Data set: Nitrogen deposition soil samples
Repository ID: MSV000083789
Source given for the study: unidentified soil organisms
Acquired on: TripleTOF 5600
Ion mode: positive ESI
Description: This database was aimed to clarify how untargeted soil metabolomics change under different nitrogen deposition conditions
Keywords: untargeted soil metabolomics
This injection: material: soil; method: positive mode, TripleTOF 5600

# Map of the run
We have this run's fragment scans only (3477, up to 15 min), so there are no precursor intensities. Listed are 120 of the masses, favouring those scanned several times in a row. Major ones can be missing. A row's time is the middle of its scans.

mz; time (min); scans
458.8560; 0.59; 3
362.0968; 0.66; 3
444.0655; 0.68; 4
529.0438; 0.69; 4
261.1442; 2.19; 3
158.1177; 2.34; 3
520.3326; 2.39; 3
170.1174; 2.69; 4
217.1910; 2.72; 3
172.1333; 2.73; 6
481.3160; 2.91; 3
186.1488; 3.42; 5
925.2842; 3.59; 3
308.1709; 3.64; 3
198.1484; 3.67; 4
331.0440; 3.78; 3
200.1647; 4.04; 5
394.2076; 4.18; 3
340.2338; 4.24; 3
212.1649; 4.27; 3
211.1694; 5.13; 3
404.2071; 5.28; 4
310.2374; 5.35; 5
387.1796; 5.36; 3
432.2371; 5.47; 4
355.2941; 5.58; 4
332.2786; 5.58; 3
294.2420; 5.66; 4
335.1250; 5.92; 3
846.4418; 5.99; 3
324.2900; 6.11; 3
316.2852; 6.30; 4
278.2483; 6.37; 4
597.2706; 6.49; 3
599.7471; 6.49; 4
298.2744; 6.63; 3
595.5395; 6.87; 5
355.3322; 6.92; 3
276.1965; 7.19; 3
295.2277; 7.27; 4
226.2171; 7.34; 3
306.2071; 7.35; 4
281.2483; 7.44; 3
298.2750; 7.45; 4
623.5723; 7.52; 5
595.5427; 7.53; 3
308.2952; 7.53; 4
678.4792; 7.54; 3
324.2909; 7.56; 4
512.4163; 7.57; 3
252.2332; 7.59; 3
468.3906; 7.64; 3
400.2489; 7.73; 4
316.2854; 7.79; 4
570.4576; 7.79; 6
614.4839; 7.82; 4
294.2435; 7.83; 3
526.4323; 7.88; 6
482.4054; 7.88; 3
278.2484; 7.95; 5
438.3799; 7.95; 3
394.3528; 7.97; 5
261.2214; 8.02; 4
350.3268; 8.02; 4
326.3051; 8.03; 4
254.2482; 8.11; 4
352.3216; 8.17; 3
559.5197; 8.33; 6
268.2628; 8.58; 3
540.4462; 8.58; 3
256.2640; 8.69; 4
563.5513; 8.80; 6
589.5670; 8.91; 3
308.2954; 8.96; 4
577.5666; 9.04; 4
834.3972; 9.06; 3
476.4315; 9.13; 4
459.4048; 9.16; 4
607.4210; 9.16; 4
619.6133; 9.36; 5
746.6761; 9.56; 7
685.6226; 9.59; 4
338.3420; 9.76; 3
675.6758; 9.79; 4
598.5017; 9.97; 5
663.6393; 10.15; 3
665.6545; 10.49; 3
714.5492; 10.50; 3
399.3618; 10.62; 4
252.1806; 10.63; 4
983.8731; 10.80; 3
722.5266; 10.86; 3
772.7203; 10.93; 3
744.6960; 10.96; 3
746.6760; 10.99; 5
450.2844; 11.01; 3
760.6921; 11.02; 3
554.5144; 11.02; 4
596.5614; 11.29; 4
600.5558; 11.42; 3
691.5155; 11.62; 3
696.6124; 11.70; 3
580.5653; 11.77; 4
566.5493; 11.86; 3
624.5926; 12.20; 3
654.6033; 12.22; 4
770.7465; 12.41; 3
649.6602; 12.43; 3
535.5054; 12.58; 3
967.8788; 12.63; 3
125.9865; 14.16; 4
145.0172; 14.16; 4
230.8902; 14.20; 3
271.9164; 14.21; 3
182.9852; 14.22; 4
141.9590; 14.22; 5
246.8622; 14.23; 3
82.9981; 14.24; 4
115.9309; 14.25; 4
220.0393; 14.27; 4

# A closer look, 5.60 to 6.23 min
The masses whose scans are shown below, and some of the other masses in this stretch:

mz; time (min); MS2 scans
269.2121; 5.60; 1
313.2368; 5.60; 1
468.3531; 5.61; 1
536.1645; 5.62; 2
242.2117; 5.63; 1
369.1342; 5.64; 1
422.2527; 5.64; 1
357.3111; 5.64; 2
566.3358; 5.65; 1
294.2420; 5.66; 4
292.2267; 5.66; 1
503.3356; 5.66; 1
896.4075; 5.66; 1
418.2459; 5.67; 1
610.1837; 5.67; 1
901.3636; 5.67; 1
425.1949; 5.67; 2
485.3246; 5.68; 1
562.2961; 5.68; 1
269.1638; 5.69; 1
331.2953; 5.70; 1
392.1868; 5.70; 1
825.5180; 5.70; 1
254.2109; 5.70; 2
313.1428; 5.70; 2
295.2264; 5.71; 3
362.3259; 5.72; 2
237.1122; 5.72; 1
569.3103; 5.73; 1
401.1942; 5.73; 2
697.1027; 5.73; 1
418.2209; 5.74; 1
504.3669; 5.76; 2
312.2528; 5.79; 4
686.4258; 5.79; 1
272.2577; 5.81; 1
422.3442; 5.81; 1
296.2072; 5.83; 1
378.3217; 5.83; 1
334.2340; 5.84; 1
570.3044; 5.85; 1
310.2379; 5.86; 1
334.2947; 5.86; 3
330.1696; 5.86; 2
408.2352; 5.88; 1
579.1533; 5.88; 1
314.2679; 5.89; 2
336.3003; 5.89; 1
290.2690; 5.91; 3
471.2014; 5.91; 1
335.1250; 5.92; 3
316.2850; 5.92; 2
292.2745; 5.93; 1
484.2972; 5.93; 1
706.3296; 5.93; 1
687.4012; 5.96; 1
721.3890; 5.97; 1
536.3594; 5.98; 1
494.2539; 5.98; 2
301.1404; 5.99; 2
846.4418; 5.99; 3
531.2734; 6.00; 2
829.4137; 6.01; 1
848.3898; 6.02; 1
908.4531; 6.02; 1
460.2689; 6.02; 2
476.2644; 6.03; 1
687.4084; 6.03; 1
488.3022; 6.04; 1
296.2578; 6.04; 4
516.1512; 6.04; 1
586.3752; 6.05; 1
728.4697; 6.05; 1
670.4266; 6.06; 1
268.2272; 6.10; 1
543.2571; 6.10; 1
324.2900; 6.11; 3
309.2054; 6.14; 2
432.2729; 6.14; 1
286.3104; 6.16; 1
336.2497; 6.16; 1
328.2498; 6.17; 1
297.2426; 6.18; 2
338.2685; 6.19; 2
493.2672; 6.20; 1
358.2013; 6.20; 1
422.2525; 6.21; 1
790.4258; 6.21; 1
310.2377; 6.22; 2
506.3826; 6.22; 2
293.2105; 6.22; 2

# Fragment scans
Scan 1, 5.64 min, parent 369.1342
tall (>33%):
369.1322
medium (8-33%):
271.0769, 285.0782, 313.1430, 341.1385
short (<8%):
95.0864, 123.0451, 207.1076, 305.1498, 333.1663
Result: C21H21O6+; most likely C21H20O6 as [M+H]+. No structure assigned. This scan alone may not settle the call. Confidence 0.73.
Peaks:
  369.1322: C21H21O6+ (precursor)
  341.1385: C20H21O5+ loss of CO
  313.1430: C19H21O4+ loss of C2O2
  285.0782: C16H13O5+ loss of C5H8O
  271.0769: C19H11O2+
  123.0451: C7H7O2+
  95.0864: C7H11+

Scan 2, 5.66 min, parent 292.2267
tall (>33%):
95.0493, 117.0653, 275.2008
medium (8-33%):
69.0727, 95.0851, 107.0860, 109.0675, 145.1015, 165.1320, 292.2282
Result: Best ion formula, uncertain: C18H30NO2+. Confidence 0.86.
Peaks:
  292.2282: C18H30NO2+ (precursor)
  275.2008: C18H27O2+ loss of NH3
  145.1015: C11H13+
  107.0860: C8H11+
  95.0851: C7H11+
  95.0493: C6H7O+

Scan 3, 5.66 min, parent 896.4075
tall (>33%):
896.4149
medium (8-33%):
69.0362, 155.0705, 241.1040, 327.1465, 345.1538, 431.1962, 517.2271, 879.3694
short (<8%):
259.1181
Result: Best ion formula, uncertain: C40H66NO21+. This scan alone may not settle the call. Confidence 0.86.
Peaks:
  896.4149: C40H66NO21+ (precursor)
  517.2271: C24H37O12+
  345.1538: C16H25O8+
  259.1181: C12H19O6+
  155.0705: C8H11O3+

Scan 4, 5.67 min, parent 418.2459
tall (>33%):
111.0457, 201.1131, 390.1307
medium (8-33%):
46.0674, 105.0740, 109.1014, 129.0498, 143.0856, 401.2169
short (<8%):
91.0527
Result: Likely (AA-BD)2 cylic, O=C1CCCCC(=O)OCCCCOC(=O)CCCCC(=O)OCCCCO1 (C20H32O8, [M+NH4]+). Confidence 0.84.
Peaks:
  401.2169: C20H33O8+ loss of NH3
  201.1131: C10H17O4+
  143.0856: C11H11+
  111.0457: C6H7O2+
  109.1014: C8H13+
Structure candidates for C20H32O8 [M+NH4]+, most likely first:
  84% (AA-BD)2 cylic, O=C1CCCCC(=O)OCCCCOC(=O)CCCCC(=O)OCCCCO1
  16% other

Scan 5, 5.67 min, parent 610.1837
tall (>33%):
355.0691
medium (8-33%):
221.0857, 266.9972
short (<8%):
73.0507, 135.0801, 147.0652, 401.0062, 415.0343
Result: Reads as siloxane background ion. Confidence 0.95.

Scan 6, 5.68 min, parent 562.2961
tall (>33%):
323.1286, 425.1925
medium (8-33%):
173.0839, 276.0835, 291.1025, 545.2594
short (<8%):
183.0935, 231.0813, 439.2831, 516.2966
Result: Best ion formula, uncertain: C30H44NO9+. Some main peaks are unassigned, so the spectrum may be mixed.

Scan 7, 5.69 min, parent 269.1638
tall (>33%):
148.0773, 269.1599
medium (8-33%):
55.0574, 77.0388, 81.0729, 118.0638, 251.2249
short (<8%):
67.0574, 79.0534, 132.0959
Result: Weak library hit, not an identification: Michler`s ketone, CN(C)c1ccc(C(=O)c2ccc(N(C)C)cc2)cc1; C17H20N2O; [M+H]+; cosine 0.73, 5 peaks. Tentative formulas, best first: C17H21N2O+, score 0.83. If right, neutral C17H20N2O, [M+H]+. If C17H21N2O+: fragment formulas: 148.0773 C9H10NO+, 118.0638 C8H8N+, 79.0534 C6H7+, 77.0388 C6H5+.

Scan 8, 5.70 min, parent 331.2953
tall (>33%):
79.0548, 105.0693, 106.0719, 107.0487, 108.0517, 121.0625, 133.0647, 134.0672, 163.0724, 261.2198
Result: Composition C18H39N2O3+; not identified further. Another ion of the same compound would help confirm this. Confidence 0.92.
Peaks:
  261.2198: C13H29N2O3+ loss of C5H10
  133.0647: C9H9O+
  121.0625: C3H9N2O3+
  107.0487: C7H7O+
  105.0693: C8H9+
  79.0548: C6H7+

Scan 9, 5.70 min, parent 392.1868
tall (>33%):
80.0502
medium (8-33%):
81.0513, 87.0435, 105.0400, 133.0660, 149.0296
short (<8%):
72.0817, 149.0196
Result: Low-mass fragments fit 87.0435 C4H7O2+, 80.0502 C5H6N+, 72.0817 C4H10N+.

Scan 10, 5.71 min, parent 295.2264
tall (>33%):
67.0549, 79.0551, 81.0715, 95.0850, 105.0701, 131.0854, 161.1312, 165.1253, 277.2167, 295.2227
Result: C18H30O3, [M+H]+: FA 18:3;O or an isomer (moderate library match).
Peaks:
  277.2167: C18H29O2+ loss of H2O
  161.1312: C12H17+
  131.0854: C10H11+
  105.0701: C8H9+
  95.0850: C7H11+
  81.0715: C6H9+
  79.0551: C6H7+
  67.0549: C5H7+

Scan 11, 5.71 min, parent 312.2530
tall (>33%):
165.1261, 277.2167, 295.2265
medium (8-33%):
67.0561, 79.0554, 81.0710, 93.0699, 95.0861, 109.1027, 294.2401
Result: C18H34NO3+; most likely C18H30O3 as [M+NH4]+. No structure assigned. Confidence 0.73.
Peaks:
  295.2265: C18H31O3+ loss of NH3
  277.2167: C18H29O2+ loss of H2O + NH3
  165.1261: C11H17O+
  109.1027: C8H13+
  95.0861: C7H11+
  93.0699: C7H9+
  81.0710: C6H9+
  79.0554: C6H7+
Structure candidates for C18H30O3 [M+NH4]+, most likely first:
  42% 8-(5-hexylfuran-2-yl)octanoic acid, CCCCCCc1ccc(CCCCCCCC(=O)O)o1
  4% 5-pentyl-2-furannonanoic acid, CCCCCc1ccc(CCCCCCCCC(=O)O)o1
  54% other

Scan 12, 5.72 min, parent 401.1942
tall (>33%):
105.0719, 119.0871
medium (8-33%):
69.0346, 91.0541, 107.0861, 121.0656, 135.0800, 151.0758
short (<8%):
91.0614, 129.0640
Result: Tentatively CCc1ccc(C2OC3COC(c4ccc(C)cc4)OC3C(C(O)CO)O2)cc1 or a related isomer (C23H28O6, [M+H]+). Confidence 0.50.
Peaks:
  151.0758: C9H11O2+
  135.0800: C9H11O+
  121.0656: C8H9O+
  119.0871: C9H11+
  107.0861: C8H11+
  91.0541: C7H7+
  69.0346: C4H5O+
Structure candidates for C23H28O6 [M+H]+, most likely first:
  18% CCc1ccc(C2OC3COC(c4ccc(C)cc4)OC3C(C(O)CO)O2)cc1
  13% CCc1ccc(C2OCC3OC(c4ccc(C)cc4)OC(C(O)CO)C3O2)cc1
  10% Cc1ccc(C2OCC3OC(c4ccc(C)c(C)c4)OC(C(O)CO)C3O2)cc1
  6% Cc1ccc(C2OC3COC(c4ccc(C)c(C)c4)OC3C(C(O)CO)O2)cc1
  53% other

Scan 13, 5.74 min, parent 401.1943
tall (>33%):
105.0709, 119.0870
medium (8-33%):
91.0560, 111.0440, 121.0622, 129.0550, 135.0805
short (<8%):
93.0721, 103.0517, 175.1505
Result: Composition C23H29O6+; not identified further. Confidence 0.94.
Peaks:
  135.0805: C9H11O+
  129.0550: C6H9O3+
  119.0870: C9H11+
  111.0440: C6H7O2+
  105.0709: C8H9+

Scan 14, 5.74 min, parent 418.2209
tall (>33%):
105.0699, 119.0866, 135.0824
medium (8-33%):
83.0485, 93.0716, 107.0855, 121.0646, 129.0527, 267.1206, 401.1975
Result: Elutes with scan 12, and the two masses fit one molecule, C23H28O6, as [M+H]+ there and [M+NH4]+ here. That would make the ion C23H32NO6+.
Peaks:
  401.1975: C23H29O6+ loss of NH3
  267.1206: C14H19O5+
  121.0646: C8H9O+
  119.0866: C9H11+
  107.0855: C8H11+
  105.0699: C8H9+
  93.0716: C7H9+
  83.0485: C5H7O+
Structure candidates for C23H28O6 [M+NH4]+, most likely first:
  9% Cc1ccc(C2OCC3OC(c4ccc(C)c(C)c4)OC(C(O)CO)C3O2)cc1
  6% CCc1ccc(C2OC3COC(c4ccc(C)cc4)OC3C(C(O)CO)O2)cc1
  4% Cc1ccc(C2OC3COC(c4ccc(C)c(C)c4)OC3C(C(O)CO)O2)cc1
  3% CCc1ccc(C2OCC3OC(c4ccc(C)cc4)OC(C(O)CO)C3O2)cc1
  78% other

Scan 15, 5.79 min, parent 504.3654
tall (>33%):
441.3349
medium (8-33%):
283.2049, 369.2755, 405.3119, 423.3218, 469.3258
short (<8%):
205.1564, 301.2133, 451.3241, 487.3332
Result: Best ion formula, uncertain: C30H50NO5+. Confidence 0.80.
Peaks:
  451.3241: C30H43O3+ loss of 2 H2O + NH3
  441.3349: C29H45O3+ loss of CH5NO2
  405.3119: C29H41O+
  283.2049: C20H27O+

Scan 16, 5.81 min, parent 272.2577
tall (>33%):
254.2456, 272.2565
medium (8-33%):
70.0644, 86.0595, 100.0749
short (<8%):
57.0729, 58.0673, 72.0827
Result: Best ion formula, uncertain: C16H34NO2+. Possibly formed in the source.

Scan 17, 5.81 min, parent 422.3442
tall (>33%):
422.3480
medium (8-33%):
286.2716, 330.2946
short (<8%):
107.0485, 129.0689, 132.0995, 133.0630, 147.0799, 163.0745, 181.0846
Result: No confident match or formula.

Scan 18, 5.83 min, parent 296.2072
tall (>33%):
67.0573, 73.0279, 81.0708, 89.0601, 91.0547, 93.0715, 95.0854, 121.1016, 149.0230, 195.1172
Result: Tentative formulas, best first: C13H30NO6+, score 0.32. Low-mass fragments fit 121.1016 C9H13+, 93.0715 C7H9+, 91.0547 C7H7+, 89.0601 C4H9O2+, 81.0708 C6H9+, 73.0279 C3H5O2+. Possible markers: 91.0547 (benzyl or tropylium), 89.0601 (polyethylene glycol unit).

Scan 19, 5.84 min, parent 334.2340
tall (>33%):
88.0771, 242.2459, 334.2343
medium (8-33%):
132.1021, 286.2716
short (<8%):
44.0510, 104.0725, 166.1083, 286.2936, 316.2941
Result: Best ion formula, uncertain: C18H33NNaO3+. Another ion of the same compound would help confirm this. Confidence 0.77.
Peaks:
  334.2343: C18H33NNaO3+ (precursor)
  242.2459: C15H32NO+ loss of C3HNaO2
  132.1021: C6H14NO2+
  88.0771: C4H10NO+
  44.0510: C2H6N+

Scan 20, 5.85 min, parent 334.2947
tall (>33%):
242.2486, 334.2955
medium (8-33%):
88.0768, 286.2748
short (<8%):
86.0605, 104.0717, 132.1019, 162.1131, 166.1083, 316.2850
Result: C18H40NO4+; most likely C18H39NO4 as [M+H]+. No structure assigned. Confidence 0.93. Likely class: Organonitrogen compounds.
Peaks:
  334.2955: C18H40NO4+ (precursor)
  316.2850: C18H38NO3+ loss of H2O
  286.2748: C17H36NO2+ loss of CH4O2
  242.2486: C15H32NO+ loss of C3H8O3
  166.1083: C6H16NO4+
  162.1131: C7H16NO3+
  132.1019: C6H14NO2+
  104.0717: C4H10NO2+
  88.0768: C4H10NO+
  86.0605: C4H8NO+
Structure candidates for C18H39NO4 [M+H]+, most likely first:
  12% CCCCCCCCCCCC[N+]([O-])(CCO)CCOCCO (in silico)
  11% 3-[2,3-dihydroxypropyl(dodecyl)amino]propane-1,2-diol, CCCCCCCCCCCCN(CC(O)CO)CC(O)CO
  77% other

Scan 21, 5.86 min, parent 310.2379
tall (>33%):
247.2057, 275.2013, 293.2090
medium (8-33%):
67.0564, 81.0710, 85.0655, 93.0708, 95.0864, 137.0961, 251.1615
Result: Composition C18H32NO3+; not identified further. Confidence 0.99.
Peaks:
  293.2090: C18H29O3+ loss of NH3
  275.2013: C18H27O2+ loss of H2O + NH3
  247.2057: C17H27O+ loss of CH5NO2
  137.0961: C9H13O+
  95.0864: C7H11+
  93.0708: C7H9+
  85.0655: C5H9O+
  81.0710: C6H9+

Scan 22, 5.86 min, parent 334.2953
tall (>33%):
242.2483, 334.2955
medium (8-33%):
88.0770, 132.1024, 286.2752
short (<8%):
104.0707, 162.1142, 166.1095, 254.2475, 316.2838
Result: C18H40NO4+; most likely C18H39NO4 as [M+H]+. No structure assigned. Confidence 0.93. Likely class: Organonitrogen compounds.
Peaks:
  334.2955: C18H40NO4+ (precursor)
  316.2838: C18H38NO3+ loss of H2O
  286.2752: C17H36NO2+ loss of CH4O2
  254.2475: C16H32NO+
  242.2483: C15H32NO+ loss of C3H8O3
  162.1142: C7H16NO3+
  132.1024: C6H14NO2+
  104.0707: C4H10NO2+
  88.0770: C4H10NO+
Structure candidates for C18H39NO4 [M+H]+, most likely first:
  12% CCCCCCCCCCCC[N+]([O-])(CCO)CCOCCO (in silico)
  11% 3-[2,3-dihydroxypropyl(dodecyl)amino]propane-1,2-diol, CCCCCCCCCCCCN(CC(O)CO)CC(O)CO
  77% other

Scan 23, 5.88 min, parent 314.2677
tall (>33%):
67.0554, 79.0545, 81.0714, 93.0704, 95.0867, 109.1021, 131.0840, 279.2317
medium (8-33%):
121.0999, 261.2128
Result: Composition C18H36NO3+; not identified further. Confidence 1.00.
Peaks:
  279.2317: C18H31O2+ loss of H2O + NH3
  121.0999: C9H13+
  109.1021: C8H13+
  95.0867: C7H11+
  93.0704: C7H9+
  81.0714: C6H9+
  79.0545: C6H7+
  67.0554: C5H7+

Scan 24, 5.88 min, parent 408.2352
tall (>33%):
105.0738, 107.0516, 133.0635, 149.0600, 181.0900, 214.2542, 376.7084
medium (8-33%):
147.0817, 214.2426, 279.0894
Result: Best ion formula, uncertain: C22H34NO6+. This scan alone may not settle the call. Confidence 0.88.
Peaks:
  279.0894: C14H15O6+
  149.0600: C9H9O2+
  147.0817: C10H11O+
  133.0635: C9H9O+

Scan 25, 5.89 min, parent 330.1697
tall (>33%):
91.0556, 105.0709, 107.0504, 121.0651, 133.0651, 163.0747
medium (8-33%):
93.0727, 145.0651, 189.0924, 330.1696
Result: Tentatively c1cc(OCC2CO2)ccc1Cc1ccc(OCC2CO2)cc1 or a related isomer (C19H20O4, [M+NH4]+). Confidence 0.56. Likely class: Benzene and substituted derivatives.
Peaks:
  330.1696: C19H24NO4+ (precursor)
  189.0924: C12H13O2+
  163.0747: C10H11O2+
  145.0651: C10H9O+
  133.0651: C9H9O+
  121.0651: C8H9O+
  107.0504: C7H7O+
  105.0709: C8H9+
  91.0556: C7H7+
Structure candidates for C19H20O4 [M+NH4]+, most likely first:
  30% c1cc(OCC2CO2)ccc1Cc1ccc(OCC2CO2)cc1
  12% c1ccc(OCC2CO2)c(Cc2ccccc2OCC2CO2)c1
  7% c1ccc(OCC2CO2)c(Cc2ccc(OCC3CO3)cc2)c1
  51% other

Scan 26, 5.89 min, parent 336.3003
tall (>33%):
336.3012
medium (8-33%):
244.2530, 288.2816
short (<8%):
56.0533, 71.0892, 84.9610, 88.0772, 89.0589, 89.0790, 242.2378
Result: Low-mass fragments fit 89.0589 C4H9O2+, 88.0772 C4H10NO+.

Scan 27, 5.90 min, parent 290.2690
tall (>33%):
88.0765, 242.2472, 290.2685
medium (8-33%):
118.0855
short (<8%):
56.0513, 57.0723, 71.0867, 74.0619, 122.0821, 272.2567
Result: C16H36NO3+; most likely C16H35NO3 as [M+H]+. No structure assigned. Confidence 0.88. Likely class: Organonitrogen compounds.
Peaks:
  290.2685: C16H36NO3+ (precursor)
  272.2567: C16H34NO2+ loss of H2O
  242.2472: C15H32NO+ loss of CH4O2
  122.0821: C4H12NO3+
  118.0855: C5H12NO2+
  88.0765: C4H10NO+
Structure candidates for C16H35NO3 [M+H]+, most likely first:
  49% N,N-bis(2-hydroxyethyl)dodecan-1-amine oxide, CCCCCCCCCCCC[N+]([O-])(CCO)CCO
  51% other

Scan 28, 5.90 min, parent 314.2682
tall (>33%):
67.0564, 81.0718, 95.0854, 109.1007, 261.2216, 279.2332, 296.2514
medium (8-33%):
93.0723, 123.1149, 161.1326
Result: Best ion formula, uncertain: C18H36NO3+. This scan alone may not settle the call. Some main peaks are unassigned, so the spectrum may be mixed.

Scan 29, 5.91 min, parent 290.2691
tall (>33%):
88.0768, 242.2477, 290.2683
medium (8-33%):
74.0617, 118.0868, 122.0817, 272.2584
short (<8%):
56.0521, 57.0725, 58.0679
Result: C16H36NO3+; most likely C16H35NO3 as [M+H]+. No structure assigned. Confidence 0.89. Likely class: Organonitrogen compounds.
Peaks:
  290.2683: C16H36NO3+ (precursor)
  272.2584: C16H34NO2+ loss of H2O
  242.2477: C15H32NO+ loss of CH4O2
  122.0817: C4H12NO3+
  118.0868: C5H12NO2+
  88.0768: C4H10NO+
Structure candidates for C16H35NO3 [M+H]+, most likely first:
  49% N,N-bis(2-hydroxyethyl)dodecan-1-amine oxide, CCCCCCCCCCCC[N+]([O-])(CCO)CCO
  51% other

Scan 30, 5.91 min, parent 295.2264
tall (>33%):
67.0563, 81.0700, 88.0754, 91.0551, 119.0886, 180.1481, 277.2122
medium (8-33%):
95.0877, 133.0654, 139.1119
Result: Composition C18H31O3+; not identified further.

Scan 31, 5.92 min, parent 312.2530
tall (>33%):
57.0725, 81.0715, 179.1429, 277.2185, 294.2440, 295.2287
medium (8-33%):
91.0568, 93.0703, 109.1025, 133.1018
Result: Composition C18H34NO3+; not identified further. Confidence 1.00.
Peaks:
  295.2287: C18H31O3+ loss of NH3
  294.2440: C18H32NO2+ loss of H2O
  277.2185: C18H29O2+ loss of H2O + NH3
  179.1429: C12H19O+
  133.1018: C10H13+
  109.1025: C8H13+
  93.0703: C7H9+
  81.0715: C6H9+

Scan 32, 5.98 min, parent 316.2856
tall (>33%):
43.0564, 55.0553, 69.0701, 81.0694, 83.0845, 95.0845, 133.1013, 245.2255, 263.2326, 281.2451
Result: C18H38NO3+; most likely C18H34O3 as [M+NH4]+. No structure assigned. Confidence 0.77.
Peaks:
  281.2451: C18H33O2+ loss of H2O + NH3
  245.2255: C18H29+
  133.1013: C10H13+
  95.0845: C7H11+
  83.0845: C6H11+
  81.0694: C6H9+
  69.0701: C5H9+
  55.0553: C4H7+

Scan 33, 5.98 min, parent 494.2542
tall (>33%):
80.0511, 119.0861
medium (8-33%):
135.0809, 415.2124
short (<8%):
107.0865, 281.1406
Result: Tentative formulas, best first: C29H36NO6+, score 0.38. Low-mass fragments fit 119.0861 C9H11+, 80.0511 C5H6N+.

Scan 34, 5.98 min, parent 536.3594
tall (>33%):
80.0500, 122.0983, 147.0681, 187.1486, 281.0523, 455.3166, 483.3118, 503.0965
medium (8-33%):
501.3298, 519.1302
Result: Best ion formula, uncertain: C30H50NO7+. Confidence 0.57.
Peaks:
  483.3118: C30H43O5+ loss of 2 H2O + NH3
  455.3166: C29H43O4+
  187.1486: C14H19+

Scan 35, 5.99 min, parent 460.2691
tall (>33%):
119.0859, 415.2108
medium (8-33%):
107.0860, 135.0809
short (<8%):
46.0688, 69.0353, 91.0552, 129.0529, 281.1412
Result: Tentative formulas, best first: C26H38NO6+, score 0.44. Mass differences fit C2H7N to 415.2108. Low-mass fragments fit 119.0859 C9H11+, 107.0860 C8H11+, 91.0552 C7H7+.

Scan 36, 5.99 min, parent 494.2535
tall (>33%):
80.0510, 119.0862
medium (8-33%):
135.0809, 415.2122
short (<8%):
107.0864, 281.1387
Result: Tentative formulas, best first: C29H36NO6+, score 0.37; C22H41NO9P+, score 0.10. Low-mass fragments fit 119.0862 C9H11+, 80.0510 C5H6N+.

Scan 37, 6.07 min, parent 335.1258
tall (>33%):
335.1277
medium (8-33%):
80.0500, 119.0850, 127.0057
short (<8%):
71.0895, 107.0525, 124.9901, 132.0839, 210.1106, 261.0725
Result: Best ion formula, uncertain: C19H20NaO4+. Another ion of the same compound would help confirm this.

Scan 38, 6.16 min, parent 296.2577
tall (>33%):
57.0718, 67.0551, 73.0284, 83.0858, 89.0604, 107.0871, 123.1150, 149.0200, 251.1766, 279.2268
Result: Composition C18H34NO2+; not identified further.

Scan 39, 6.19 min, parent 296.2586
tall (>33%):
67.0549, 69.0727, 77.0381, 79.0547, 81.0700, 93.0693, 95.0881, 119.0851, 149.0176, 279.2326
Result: Composition C18H34NO2+; not identified further. Confidence 1.00.
Peaks:
  279.2326: C18H31O2+ loss of NH3
  119.0851: C9H11+
  93.0693: C7H9+
  81.0700: C6H9+
  79.0547: C6H7+
  77.0381: C6H5+
  67.0549: C5H7+

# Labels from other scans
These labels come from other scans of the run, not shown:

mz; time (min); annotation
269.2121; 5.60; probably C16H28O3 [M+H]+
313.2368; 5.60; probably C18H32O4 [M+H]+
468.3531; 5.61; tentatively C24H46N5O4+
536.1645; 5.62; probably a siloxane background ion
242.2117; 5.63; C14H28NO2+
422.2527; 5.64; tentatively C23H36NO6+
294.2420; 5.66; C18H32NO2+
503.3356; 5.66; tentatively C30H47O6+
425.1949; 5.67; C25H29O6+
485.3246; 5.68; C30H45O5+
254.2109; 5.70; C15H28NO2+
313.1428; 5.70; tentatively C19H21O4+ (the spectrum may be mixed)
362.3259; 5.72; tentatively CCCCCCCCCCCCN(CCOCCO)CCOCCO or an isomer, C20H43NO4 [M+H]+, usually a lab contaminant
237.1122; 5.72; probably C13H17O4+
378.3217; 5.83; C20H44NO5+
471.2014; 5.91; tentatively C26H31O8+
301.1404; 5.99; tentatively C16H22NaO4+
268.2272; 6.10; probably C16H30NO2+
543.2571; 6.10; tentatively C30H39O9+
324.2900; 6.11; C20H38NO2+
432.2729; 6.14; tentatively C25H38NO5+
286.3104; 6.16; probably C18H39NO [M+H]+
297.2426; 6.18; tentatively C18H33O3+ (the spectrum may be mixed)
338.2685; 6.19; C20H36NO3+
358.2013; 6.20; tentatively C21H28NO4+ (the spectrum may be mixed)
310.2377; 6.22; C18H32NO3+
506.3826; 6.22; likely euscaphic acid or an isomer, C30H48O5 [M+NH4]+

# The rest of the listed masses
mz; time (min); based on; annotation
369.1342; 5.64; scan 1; probably C21H20O6 [M+H]+
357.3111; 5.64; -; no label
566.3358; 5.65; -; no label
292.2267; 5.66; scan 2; tentatively C18H30NO2+
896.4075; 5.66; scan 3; tentatively C40H66NO21+
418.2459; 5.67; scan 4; likely (AA-BD)2 cylic, C20H32O8 [M+NH4]+, usually a lab contaminant
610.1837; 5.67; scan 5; probably a siloxane background ion
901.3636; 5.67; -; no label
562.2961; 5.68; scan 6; tentatively C30H44NO9+ (the spectrum may be mixed)
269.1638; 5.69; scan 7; no label
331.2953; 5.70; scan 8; probably C18H39N2O3+
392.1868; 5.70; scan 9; no label
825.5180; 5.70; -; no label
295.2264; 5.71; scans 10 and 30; tentatively FA 18:3;O or an isomer, C18H30O3 [M+H]+
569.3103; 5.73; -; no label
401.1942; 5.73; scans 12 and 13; tentatively CCc1ccc(C2OC3COC(c4ccc(C)cc4)OC3C(C(O)CO)O2)cc1 or an isomer, C23H28O6 [M+H]+
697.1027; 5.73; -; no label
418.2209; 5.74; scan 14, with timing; probably [M+NH4]+ of the molecule that gives 401.1942 (C23H28O6)
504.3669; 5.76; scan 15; tentatively C30H50NO5+
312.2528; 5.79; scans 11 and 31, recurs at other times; probably C18H30O3 [M+NH4]+ (perhaps background, or a peak's tail)
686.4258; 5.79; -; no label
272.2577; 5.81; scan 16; tentatively C16H34NO2+
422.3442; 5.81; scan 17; no label
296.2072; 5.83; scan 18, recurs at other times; no label (perhaps background, or a peak's tail)
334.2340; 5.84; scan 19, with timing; tentatively C18H33NNaO3+, though it may just be [M+2Na-H]+ of the molecule that gives 290.2690 (C16H35NO3)
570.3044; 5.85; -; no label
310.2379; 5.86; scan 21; C18H32NO3+
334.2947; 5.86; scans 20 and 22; probably C18H39NO4 [M+H]+
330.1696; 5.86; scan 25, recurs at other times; tentatively c1cc(OCC2CO2)ccc1Cc1ccc(OCC2CO2)cc1 or an isomer, C19H20O4 [M+NH4]+, usually a lab contaminant (perhaps background, or a peak's tail)
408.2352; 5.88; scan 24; tentatively C22H34NO6+
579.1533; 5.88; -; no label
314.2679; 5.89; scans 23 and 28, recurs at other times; C18H36NO3+ (perhaps background, or a peak's tail)
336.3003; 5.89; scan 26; no label
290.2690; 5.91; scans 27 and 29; probably C16H35NO3 [M+H]+
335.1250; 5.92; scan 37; tentatively C19H20NaO4+
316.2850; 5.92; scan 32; probably C18H34O3 [M+NH4]+
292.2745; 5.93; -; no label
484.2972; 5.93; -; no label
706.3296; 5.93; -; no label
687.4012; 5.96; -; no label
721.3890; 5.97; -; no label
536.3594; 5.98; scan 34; tentatively C30H50NO7+
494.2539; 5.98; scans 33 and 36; no label
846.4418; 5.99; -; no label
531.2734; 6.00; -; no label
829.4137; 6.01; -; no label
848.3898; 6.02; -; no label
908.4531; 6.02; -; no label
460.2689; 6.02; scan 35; no label
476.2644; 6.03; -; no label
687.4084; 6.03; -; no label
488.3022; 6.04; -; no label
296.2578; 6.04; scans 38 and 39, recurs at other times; probably C18H34NO2+ (perhaps background, or a peak's tail)
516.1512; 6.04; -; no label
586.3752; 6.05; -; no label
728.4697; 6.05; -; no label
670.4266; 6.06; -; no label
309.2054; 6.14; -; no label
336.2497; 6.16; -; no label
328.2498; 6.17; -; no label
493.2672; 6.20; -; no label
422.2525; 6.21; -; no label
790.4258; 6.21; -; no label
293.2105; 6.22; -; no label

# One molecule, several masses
- At 5.73 min, 2 masses probably come from one molecule, tentatively CCc1ccc(C2OC3COC(c4ccc(C)cc4)OC3C(C(O)CO)O2)cc1 or an isomer (C23H28O6): 401.1942 [M+H]+ and 418.2209 [M+NH4]+.